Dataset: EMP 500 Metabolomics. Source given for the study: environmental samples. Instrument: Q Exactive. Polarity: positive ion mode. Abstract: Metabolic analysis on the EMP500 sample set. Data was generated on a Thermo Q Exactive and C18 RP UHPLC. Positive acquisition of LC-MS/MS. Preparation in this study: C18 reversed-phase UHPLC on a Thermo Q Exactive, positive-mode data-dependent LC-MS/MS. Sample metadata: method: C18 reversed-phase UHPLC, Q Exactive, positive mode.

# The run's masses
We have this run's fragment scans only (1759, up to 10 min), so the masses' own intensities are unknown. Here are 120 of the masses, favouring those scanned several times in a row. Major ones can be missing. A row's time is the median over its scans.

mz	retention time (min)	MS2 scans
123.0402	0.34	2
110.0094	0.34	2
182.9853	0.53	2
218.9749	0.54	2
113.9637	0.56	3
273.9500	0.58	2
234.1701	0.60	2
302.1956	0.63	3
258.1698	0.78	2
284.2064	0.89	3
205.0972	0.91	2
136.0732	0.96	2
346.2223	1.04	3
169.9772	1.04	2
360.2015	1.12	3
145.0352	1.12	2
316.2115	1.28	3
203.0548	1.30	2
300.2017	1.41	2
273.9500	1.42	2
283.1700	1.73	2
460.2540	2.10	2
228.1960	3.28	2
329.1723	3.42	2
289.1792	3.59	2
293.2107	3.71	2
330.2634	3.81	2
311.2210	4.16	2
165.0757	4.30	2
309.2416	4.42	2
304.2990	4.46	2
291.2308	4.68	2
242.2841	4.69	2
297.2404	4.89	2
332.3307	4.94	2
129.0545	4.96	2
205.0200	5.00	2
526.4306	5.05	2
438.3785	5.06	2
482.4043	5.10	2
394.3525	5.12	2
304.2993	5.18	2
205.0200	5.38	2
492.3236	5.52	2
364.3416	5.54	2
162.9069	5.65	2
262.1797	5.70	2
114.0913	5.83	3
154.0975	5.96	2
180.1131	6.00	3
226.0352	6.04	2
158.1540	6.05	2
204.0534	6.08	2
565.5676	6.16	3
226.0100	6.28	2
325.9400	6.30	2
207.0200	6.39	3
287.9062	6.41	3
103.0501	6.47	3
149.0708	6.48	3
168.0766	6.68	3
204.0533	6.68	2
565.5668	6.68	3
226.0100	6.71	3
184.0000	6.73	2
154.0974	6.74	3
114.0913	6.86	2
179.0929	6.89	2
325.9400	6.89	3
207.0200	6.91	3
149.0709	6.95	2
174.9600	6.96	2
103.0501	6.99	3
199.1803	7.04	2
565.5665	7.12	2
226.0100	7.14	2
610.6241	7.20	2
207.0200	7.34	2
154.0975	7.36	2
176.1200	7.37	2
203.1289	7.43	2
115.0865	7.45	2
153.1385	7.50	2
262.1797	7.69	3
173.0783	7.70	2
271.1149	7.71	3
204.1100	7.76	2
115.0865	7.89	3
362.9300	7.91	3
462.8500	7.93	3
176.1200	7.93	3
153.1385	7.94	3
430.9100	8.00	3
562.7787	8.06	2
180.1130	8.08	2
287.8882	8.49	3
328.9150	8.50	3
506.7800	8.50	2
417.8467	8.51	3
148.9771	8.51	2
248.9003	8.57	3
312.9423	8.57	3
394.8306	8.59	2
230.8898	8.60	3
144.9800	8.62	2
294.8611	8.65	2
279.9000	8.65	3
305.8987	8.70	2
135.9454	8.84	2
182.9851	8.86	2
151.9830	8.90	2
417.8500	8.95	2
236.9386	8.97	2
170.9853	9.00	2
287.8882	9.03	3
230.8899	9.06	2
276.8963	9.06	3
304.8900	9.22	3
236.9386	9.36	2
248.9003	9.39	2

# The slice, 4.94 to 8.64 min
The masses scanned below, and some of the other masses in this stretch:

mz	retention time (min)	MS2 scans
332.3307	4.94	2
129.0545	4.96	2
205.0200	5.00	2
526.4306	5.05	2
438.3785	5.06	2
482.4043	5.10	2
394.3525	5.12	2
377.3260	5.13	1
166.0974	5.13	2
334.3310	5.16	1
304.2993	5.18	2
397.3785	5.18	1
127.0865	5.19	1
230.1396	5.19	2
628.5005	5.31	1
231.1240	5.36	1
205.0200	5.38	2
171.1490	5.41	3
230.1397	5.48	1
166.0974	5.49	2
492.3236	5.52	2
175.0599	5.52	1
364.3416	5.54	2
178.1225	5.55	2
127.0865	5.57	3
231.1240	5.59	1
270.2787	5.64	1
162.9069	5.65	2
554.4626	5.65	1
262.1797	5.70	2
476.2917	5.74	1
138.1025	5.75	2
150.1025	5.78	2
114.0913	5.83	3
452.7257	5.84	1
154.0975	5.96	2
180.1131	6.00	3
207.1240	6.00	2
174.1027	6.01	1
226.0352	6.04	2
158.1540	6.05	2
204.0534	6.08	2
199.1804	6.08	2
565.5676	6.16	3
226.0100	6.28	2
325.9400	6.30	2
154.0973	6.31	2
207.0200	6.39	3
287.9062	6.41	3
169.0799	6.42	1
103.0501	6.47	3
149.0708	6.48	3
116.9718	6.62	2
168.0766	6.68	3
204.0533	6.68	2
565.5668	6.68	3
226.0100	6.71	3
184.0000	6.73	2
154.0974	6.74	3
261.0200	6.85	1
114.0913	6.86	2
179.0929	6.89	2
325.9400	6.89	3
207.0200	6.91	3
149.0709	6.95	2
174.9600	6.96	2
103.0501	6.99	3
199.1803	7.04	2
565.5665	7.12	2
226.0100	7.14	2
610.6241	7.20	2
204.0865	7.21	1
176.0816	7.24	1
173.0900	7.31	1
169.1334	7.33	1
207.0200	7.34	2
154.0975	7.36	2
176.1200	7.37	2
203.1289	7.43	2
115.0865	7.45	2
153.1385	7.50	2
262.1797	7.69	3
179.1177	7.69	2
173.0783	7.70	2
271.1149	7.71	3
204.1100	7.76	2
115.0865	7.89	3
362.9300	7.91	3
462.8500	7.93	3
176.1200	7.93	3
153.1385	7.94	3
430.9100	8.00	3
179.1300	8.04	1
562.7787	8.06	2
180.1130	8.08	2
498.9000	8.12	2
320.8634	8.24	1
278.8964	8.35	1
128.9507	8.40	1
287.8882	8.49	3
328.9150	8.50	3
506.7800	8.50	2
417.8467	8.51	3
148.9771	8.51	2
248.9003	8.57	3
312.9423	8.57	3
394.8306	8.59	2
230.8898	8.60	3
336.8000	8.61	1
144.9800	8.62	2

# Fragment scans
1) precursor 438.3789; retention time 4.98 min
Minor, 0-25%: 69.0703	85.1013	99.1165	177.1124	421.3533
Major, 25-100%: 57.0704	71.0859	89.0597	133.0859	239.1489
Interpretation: C23H52NO6+; most likely C23H48O6 as [M+NH4]+. No structure assigned. Confidence 0.97.

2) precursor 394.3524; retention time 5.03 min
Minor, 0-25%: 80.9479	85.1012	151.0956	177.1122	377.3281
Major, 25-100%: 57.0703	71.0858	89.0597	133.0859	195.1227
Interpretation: C21H48NO5+; most likely C21H44O5 as [M+NH4]+. No structure assigned. Confidence 0.98.

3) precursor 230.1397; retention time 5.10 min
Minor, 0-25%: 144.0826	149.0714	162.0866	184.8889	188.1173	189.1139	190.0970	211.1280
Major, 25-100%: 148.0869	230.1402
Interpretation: Ion formula C12H16N5+; adduct and structure open. Confidence 0.94.

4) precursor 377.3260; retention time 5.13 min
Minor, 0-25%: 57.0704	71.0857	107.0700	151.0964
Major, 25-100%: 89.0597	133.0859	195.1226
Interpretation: Elutes with scan 2, and together they fit one molecule, C21H44O5, as [M+NH4]+ there and [M+H]+ here. [M+H]+ of C21H44O5; a weak lead is 2-[2-[2-(2-tridecoxyethoxy)ethoxy]ethoxy]ethanol, CCCCCCCCCCCCCOCCOCCOCCOCCO or something close to it. Confidence 0.58. Class: Organooxygen compounds.

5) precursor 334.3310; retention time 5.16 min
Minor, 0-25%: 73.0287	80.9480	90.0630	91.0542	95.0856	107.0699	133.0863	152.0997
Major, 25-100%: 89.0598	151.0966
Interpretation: [M+NH4]+ of C19H40O3; a weak lead is 2-(2-pentadecoxyethoxy)ethanol, CCCCCCCCCCCCCCCOCCOCCO or something close to it. Confidence 0.51.

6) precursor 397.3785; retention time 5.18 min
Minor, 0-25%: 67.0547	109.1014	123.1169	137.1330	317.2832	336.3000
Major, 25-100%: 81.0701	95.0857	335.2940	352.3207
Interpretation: Neutral losses: C2H7N to 352.3207. Low-mass fragments fit 123.1169 C9H15+, 109.1014 C8H13+, 95.0857 C7H11+, 81.0701 C6H9+, 67.0547 C5H7+. Ranked ion formulas (unconfirmed): C24H49N2O2+ 0.16. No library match.

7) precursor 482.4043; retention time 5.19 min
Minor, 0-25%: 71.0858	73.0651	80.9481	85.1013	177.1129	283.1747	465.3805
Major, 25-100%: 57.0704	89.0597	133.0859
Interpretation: C25H56NO7+; most likely C25H52O7 as [M+NH4]+. No structure assigned. Confidence 0.99. Class: Organooxygen compounds.

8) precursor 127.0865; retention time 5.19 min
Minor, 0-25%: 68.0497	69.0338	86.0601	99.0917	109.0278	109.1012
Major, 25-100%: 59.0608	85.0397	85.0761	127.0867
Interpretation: C6H11N2O+; most likely C6H10N2O as [M+H]+. No structure assigned. Confidence 0.91.
Ranked candidates for C6H10N2O [M+H]+: 2,4-dimethyl-4,5-dihydro-1H-pyrimidin-6-one, CC1=NC(C)CC(=O)N1, p=51%; 2,5-dimethyl-4,5-dihydro-1H-pyrimidin-6-one, CC1=NCC(C)C(=O)N1, p=12%; 2-methyl-1,4,5,6-tetrahydro-1,3-diazepin-7-one, CC1=NCCCC(=O)N1, p=5%; other, p=32%

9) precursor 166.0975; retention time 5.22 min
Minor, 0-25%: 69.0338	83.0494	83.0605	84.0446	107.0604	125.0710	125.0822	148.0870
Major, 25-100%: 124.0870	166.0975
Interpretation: Ion formula C8H12N3O+; adduct and structure open. Confidence 0.99.

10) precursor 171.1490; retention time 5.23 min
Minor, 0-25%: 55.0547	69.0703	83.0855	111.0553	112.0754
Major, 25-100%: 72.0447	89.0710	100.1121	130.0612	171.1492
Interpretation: C9H19N2O+; most likely C9H18N2O as [M+H]+. No structure assigned. Confidence 0.93.

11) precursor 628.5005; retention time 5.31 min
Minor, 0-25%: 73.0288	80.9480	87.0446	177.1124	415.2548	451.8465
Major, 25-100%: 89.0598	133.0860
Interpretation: [M+NH4]+ of C32H66O10; a weak lead is CCCCCCCCCCCCCCOCCOCCOCCOCCOCCOCCOCCOCCOCCO or something close to it. Confidence 0.66.

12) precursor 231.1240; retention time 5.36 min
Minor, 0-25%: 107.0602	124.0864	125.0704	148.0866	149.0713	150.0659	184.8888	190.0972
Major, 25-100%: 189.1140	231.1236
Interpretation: Ion formula C12H15N4O+; adduct and structure open. Confidence 1.00.

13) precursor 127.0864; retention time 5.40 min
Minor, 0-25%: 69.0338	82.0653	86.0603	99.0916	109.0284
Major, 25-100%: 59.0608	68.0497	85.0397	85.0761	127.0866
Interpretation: C6H11N2O+; most likely C6H10N2O as [M+H]+. No structure assigned. Confidence 0.90.
Ranked candidates for C6H10N2O [M+H]+: 2,4-dimethyl-4,5-dihydro-1H-pyrimidin-6-one, CC1=NC(C)CC(=O)N1, p=27%; 2-methyl-1,4,5,6-tetrahydro-1,3-diazepin-7-one, CC1=NCCCC(=O)N1, p=6%; other, p=67%

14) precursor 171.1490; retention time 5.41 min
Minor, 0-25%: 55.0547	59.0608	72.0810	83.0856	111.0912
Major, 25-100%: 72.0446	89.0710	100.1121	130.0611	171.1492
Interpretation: C9H19N2O+; most likely C9H18N2O as [M+H]+. No structure assigned. Confidence 0.93.

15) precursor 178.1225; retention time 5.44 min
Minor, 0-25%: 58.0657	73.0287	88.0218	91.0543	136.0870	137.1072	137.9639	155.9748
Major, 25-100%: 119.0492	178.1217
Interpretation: Ion formula C11H16NO+; adduct and structure open. Confidence 1.00.
Ranked candidates for C11H16NO [M]+: trimethyl(phenacyl)azanium, C[N+](C)(C)CC(=O)c1ccccc1, p=40%; (2-formylphenyl)methyl-trimethylazanium, C[N+](C)(C)Cc1ccccc1C=O, p=14%; (3-formylphenyl)methyl-trimethylazanium, C[N+](C)(C)Cc1cccc(C=O)c1, p=10%; (4-formylphenyl)methyl-trimethylazanium, C[N+](C)(C)Cc1ccc(C=O)cc1, p=3%; other, p=33%

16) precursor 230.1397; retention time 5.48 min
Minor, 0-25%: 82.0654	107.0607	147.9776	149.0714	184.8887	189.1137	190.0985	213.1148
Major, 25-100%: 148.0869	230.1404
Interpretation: Ion formula C12H16N5+; adduct and structure open. Confidence 0.94.

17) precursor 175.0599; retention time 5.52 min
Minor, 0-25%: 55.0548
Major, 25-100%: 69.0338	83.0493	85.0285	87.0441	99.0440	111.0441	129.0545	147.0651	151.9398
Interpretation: Neutral losses: CO to 147.0651, CH2O2 to 129.0545, CH2O2 + H2O to 111.0441. C7H11O5+; most likely C7H10O5 as [M+H]+. No structure assigned. Confidence 0.73.
Ranked candidates: O=COC1COC2C(O)COC12 as [M+H]+, p=41%; [2-(3,4-dihydroxyoxolan-2-yl)-2-hydroxyethyl] formate, O=COCC(O)C1OCC(O)C1O as [M+H-H2O]+, p=6%; 3,5,10,11-tetraoxatricyclo[6.2.1.02,6]undecan-7-ol, OC1C2COC(O2)C2OCOC12 as [M+H]+, p=6%; other, p=47%

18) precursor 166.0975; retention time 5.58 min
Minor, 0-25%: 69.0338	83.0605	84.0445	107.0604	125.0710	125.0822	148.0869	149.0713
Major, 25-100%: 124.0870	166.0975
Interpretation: Ion formula C8H12N3O+; adduct and structure open. Confidence 0.99.

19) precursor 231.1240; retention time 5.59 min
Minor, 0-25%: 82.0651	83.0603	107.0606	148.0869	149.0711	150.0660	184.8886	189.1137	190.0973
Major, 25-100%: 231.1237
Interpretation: Ion formula C12H15N4O+; adduct and structure open. Confidence 1.00.

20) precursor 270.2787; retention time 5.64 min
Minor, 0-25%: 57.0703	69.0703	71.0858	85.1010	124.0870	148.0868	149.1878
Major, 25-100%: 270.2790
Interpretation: Ion formula C17H36NO+; adduct and structure open. Confidence 1.00.

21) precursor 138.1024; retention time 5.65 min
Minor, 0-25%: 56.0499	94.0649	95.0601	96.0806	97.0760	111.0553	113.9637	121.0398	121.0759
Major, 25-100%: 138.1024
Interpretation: Ion formula C7H12N3+; adduct and structure open. Confidence 1.00.

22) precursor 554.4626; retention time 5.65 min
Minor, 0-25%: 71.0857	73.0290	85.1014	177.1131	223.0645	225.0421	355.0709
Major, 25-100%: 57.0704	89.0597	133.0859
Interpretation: [M+NH4]+ of C29H60O8; a weak lead is CCCCCCCCCCCCCCCOCCOCCOCCOCCOCCOCCOCCO or something close to it. Confidence 0.62.

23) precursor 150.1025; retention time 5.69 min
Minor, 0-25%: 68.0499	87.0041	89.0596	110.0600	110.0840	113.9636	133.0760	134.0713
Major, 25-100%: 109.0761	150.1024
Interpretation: Ion formula C8H12N3+; adduct and structure open. Confidence 0.98.

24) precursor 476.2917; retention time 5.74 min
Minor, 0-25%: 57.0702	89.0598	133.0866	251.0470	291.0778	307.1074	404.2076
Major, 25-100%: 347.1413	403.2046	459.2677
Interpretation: Neutral losses: NH3 to 459.2677. Low-mass fragments fit 133.0866 C6H13O3+, 89.0598 C4H9O2+, 57.0702 C4H9+. No confident formula. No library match.

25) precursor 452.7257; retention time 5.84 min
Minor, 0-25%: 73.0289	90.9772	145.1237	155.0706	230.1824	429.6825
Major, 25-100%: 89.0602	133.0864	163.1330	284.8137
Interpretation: Low-mass fragments fit 163.1330 C8H19O3+, 155.0706 C8H11O3+, 133.0864 C6H13O3+, 89.0602 C4H9O2+, 73.0289 C3H5O2+. Possible markers: 133.0864 (polyethylene glycol unit), 89.0602 (polyethylene glycol unit). No confident formula. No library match.

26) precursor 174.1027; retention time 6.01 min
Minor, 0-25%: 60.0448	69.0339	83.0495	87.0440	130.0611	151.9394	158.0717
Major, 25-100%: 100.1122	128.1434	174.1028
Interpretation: Low-mass fragments fit 100.1122 C6H14N+. No confident formula. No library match.

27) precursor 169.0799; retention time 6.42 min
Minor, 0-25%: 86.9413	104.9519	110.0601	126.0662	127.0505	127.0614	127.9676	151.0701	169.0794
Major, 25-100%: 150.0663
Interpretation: C7H10N3O2+; most likely C7H9N3O2 as [M+H]+. No structure assigned. What was isolated is the M+1 isotope of that ion. Confidence 0.90.

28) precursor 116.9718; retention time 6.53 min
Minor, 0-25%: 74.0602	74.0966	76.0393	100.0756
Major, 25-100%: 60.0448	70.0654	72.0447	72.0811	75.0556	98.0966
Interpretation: No confident formula. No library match.

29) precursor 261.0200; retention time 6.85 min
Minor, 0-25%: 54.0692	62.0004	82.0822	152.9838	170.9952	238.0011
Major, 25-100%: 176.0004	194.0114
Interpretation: Ranked ion formulas (unconfirmed): C8H10ClN4O2S+ 0.22. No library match.

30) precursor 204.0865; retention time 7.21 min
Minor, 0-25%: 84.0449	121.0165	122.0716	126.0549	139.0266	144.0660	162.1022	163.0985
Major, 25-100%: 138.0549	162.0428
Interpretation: Neutral losses: C2H4O2 to 144.0660. Ion formula C8H14NO5+; adduct and structure open. Confidence 1.00.

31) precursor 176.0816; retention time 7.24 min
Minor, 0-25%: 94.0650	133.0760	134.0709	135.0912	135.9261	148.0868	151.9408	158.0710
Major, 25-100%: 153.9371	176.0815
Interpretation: Neutral losses: H2O to 158.0710, CO to 148.0868, C2H2O to 134.0709, HNCO to 133.0760. Tentative composition C9H10N3O+.

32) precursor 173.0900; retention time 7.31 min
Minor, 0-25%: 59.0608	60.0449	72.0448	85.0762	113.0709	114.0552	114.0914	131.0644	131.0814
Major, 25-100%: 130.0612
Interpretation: C7H13N2O3+; most likely C7H12N2O3 as [M+H]+. No structure assigned.

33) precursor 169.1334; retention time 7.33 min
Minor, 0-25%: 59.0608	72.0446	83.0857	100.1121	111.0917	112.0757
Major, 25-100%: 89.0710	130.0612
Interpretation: Tentative composition C9H17N2O+. Much of the strong signal is not assigned to this ion.

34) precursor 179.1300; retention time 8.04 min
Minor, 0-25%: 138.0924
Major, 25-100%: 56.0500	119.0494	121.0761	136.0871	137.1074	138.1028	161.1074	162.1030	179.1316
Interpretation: Neutral losses: NH3 to 162.1030. Tentative composition C9H15N4+. This ion alone may not settle the call. Confidence 0.75.

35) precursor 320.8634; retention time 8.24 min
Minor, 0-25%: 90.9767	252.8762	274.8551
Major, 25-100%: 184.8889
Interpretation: Reads as inorganic or metal-containing ion. Confidence 0.80.

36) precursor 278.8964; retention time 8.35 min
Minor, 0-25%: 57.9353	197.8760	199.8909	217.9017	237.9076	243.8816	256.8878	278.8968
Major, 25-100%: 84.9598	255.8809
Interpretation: Reads as inorganic or metal-containing ion. Confidence 0.80.

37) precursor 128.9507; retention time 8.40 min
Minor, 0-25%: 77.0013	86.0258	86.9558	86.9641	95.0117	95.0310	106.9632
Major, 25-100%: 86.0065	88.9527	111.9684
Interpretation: No confident formula. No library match.

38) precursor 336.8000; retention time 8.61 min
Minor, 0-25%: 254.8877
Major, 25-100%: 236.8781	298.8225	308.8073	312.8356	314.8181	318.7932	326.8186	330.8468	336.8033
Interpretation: Reads as inorganic or metal-containing ion. Confidence 0.80.

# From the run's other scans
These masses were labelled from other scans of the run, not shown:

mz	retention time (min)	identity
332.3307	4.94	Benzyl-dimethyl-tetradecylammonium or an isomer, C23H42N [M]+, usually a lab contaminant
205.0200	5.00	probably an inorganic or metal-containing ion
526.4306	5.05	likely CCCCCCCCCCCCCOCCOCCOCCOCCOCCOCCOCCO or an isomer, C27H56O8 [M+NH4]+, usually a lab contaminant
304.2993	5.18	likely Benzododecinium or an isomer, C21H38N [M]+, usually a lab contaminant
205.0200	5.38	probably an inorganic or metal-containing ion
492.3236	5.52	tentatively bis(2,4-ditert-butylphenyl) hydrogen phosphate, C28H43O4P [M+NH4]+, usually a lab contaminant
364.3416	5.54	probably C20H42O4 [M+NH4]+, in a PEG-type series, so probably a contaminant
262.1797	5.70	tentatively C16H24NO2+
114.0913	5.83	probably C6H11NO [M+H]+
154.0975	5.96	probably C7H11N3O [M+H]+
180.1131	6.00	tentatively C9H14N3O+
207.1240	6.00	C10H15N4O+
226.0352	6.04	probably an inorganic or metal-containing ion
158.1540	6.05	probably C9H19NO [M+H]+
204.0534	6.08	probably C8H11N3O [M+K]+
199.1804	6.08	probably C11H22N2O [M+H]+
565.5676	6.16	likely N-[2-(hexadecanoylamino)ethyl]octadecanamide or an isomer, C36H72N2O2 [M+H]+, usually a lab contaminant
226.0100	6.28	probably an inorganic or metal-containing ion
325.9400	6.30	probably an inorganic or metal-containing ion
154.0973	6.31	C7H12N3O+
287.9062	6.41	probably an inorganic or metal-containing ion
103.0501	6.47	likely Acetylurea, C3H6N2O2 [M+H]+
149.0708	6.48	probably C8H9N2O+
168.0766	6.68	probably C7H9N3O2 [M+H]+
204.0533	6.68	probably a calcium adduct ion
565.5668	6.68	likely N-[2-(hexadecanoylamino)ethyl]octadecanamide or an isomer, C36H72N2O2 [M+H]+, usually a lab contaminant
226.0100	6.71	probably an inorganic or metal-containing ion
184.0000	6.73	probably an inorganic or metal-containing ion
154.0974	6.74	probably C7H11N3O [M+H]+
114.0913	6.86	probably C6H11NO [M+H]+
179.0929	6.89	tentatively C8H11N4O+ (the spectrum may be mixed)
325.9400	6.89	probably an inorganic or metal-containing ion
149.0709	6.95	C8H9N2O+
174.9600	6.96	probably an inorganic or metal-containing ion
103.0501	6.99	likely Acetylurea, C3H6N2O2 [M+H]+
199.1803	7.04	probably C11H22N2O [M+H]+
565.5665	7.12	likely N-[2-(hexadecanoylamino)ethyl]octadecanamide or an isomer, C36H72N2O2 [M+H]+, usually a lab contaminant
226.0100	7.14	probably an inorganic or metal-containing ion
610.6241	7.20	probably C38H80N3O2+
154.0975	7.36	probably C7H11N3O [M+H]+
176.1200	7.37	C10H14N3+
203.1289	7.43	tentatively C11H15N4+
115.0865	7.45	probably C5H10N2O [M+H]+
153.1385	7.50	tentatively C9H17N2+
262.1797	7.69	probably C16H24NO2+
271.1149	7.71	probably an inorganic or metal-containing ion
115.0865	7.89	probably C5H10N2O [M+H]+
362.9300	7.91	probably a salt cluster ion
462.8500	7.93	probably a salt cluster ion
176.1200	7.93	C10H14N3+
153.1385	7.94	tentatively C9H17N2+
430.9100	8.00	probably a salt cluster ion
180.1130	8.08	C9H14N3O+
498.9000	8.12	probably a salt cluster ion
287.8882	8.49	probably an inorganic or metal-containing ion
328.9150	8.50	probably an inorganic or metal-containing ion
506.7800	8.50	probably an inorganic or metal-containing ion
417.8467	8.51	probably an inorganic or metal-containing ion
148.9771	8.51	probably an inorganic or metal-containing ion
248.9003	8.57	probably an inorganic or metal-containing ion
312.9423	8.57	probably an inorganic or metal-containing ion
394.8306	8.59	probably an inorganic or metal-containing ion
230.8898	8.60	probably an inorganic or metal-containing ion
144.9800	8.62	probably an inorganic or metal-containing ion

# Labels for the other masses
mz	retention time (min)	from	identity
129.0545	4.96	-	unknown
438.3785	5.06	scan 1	probably C23H48O6 [M+NH4]+, in a PEG-type series, so probably a contaminant
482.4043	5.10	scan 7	probably C25H52O7 [M+NH4]+, in a PEG-type series, so probably a contaminant
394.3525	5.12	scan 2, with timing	probably [M+NH4]+ of the molecule that gives 377.3260 (C21H44O5), usually a lab contaminant
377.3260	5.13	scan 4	tentatively 2-[2-[2-(2-tridecoxyethoxy)ethoxy]ethoxy]ethanol or an isomer, C21H44O5 [M+H]+, usually a lab contaminant
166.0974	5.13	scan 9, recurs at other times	C8H12N3O+ (perhaps background, or a peak's tail)
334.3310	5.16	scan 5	tentatively 2-(2-pentadecoxyethoxy)ethanol or an isomer, C19H40O3 [M+NH4]+, usually a lab contaminant
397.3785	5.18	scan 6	unknown
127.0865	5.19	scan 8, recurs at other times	probably C6H10N2O [M+H]+ (perhaps background, or a peak's tail)
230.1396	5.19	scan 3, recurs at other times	C12H16N5+ (perhaps background, or a peak's tail)
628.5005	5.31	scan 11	tentatively CCCCCCCCCCCCCCOCCOCCOCCOCCOCCOCCOCCOCCOCCO or an isomer, C32H66O10 [M+NH4]+, usually a lab contaminant
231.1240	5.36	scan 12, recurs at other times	C12H15N4O+ (perhaps background, or a peak's tail)
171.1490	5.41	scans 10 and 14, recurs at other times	probably C9H18N2O [M+H]+ (perhaps background, or a peak's tail)
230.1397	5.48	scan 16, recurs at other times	C12H16N5+ (perhaps background, or a peak's tail)
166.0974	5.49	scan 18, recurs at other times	C8H12N3O+ (perhaps background, or a peak's tail)
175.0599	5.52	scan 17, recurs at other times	probably C7H10O5 [M+H]+ (perhaps background, or a peak's tail)
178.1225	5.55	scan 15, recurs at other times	C11H16NO+ (perhaps background, or a peak's tail)
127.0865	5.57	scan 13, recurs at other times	probably C6H10N2O [M+H]+ (perhaps background, or a peak's tail)
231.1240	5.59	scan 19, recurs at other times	C12H15N4O+ (perhaps background, or a peak's tail)
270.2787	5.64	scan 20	C17H36NO+
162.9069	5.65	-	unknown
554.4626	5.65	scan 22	tentatively CCCCCCCCCCCCCCCOCCOCCOCCOCCOCCOCCOCCO or an isomer, C29H60O8 [M+NH4]+, usually a lab contaminant
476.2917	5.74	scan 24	unknown
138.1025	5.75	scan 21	C7H12N3+
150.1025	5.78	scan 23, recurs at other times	C8H12N3+ (perhaps background, or a peak's tail)
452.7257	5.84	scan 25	unknown
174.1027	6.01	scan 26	unknown
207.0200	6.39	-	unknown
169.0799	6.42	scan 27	perhaps an isotope peak of C7H10N3O2+
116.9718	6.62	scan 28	unknown
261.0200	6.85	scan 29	unknown
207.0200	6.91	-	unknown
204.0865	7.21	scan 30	C8H14NO5+
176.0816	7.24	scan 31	tentatively C9H10N3O+
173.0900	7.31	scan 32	probably C7H12N2O3 [M+H]+
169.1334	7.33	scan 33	tentatively C9H17N2O+ (the spectrum may be mixed)
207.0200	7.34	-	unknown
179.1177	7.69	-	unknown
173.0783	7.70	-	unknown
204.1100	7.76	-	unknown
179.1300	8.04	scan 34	tentatively C9H15N4+
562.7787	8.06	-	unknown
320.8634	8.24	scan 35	probably an inorganic or metal-containing ion
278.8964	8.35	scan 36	probably an inorganic or metal-containing ion
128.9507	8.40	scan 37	unknown
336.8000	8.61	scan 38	probably an inorganic or metal-containing ion

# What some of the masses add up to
- At 5.13 min, 2 masses probably come from one molecule, tentatively 2-[2-[2-(2-tridecoxyethoxy)ethoxy]ethoxy]ethanol or an isomer (C21H44O5), usually a lab contaminant: 377.3260 [M+H]+ and 394.3525 [M+NH4]+.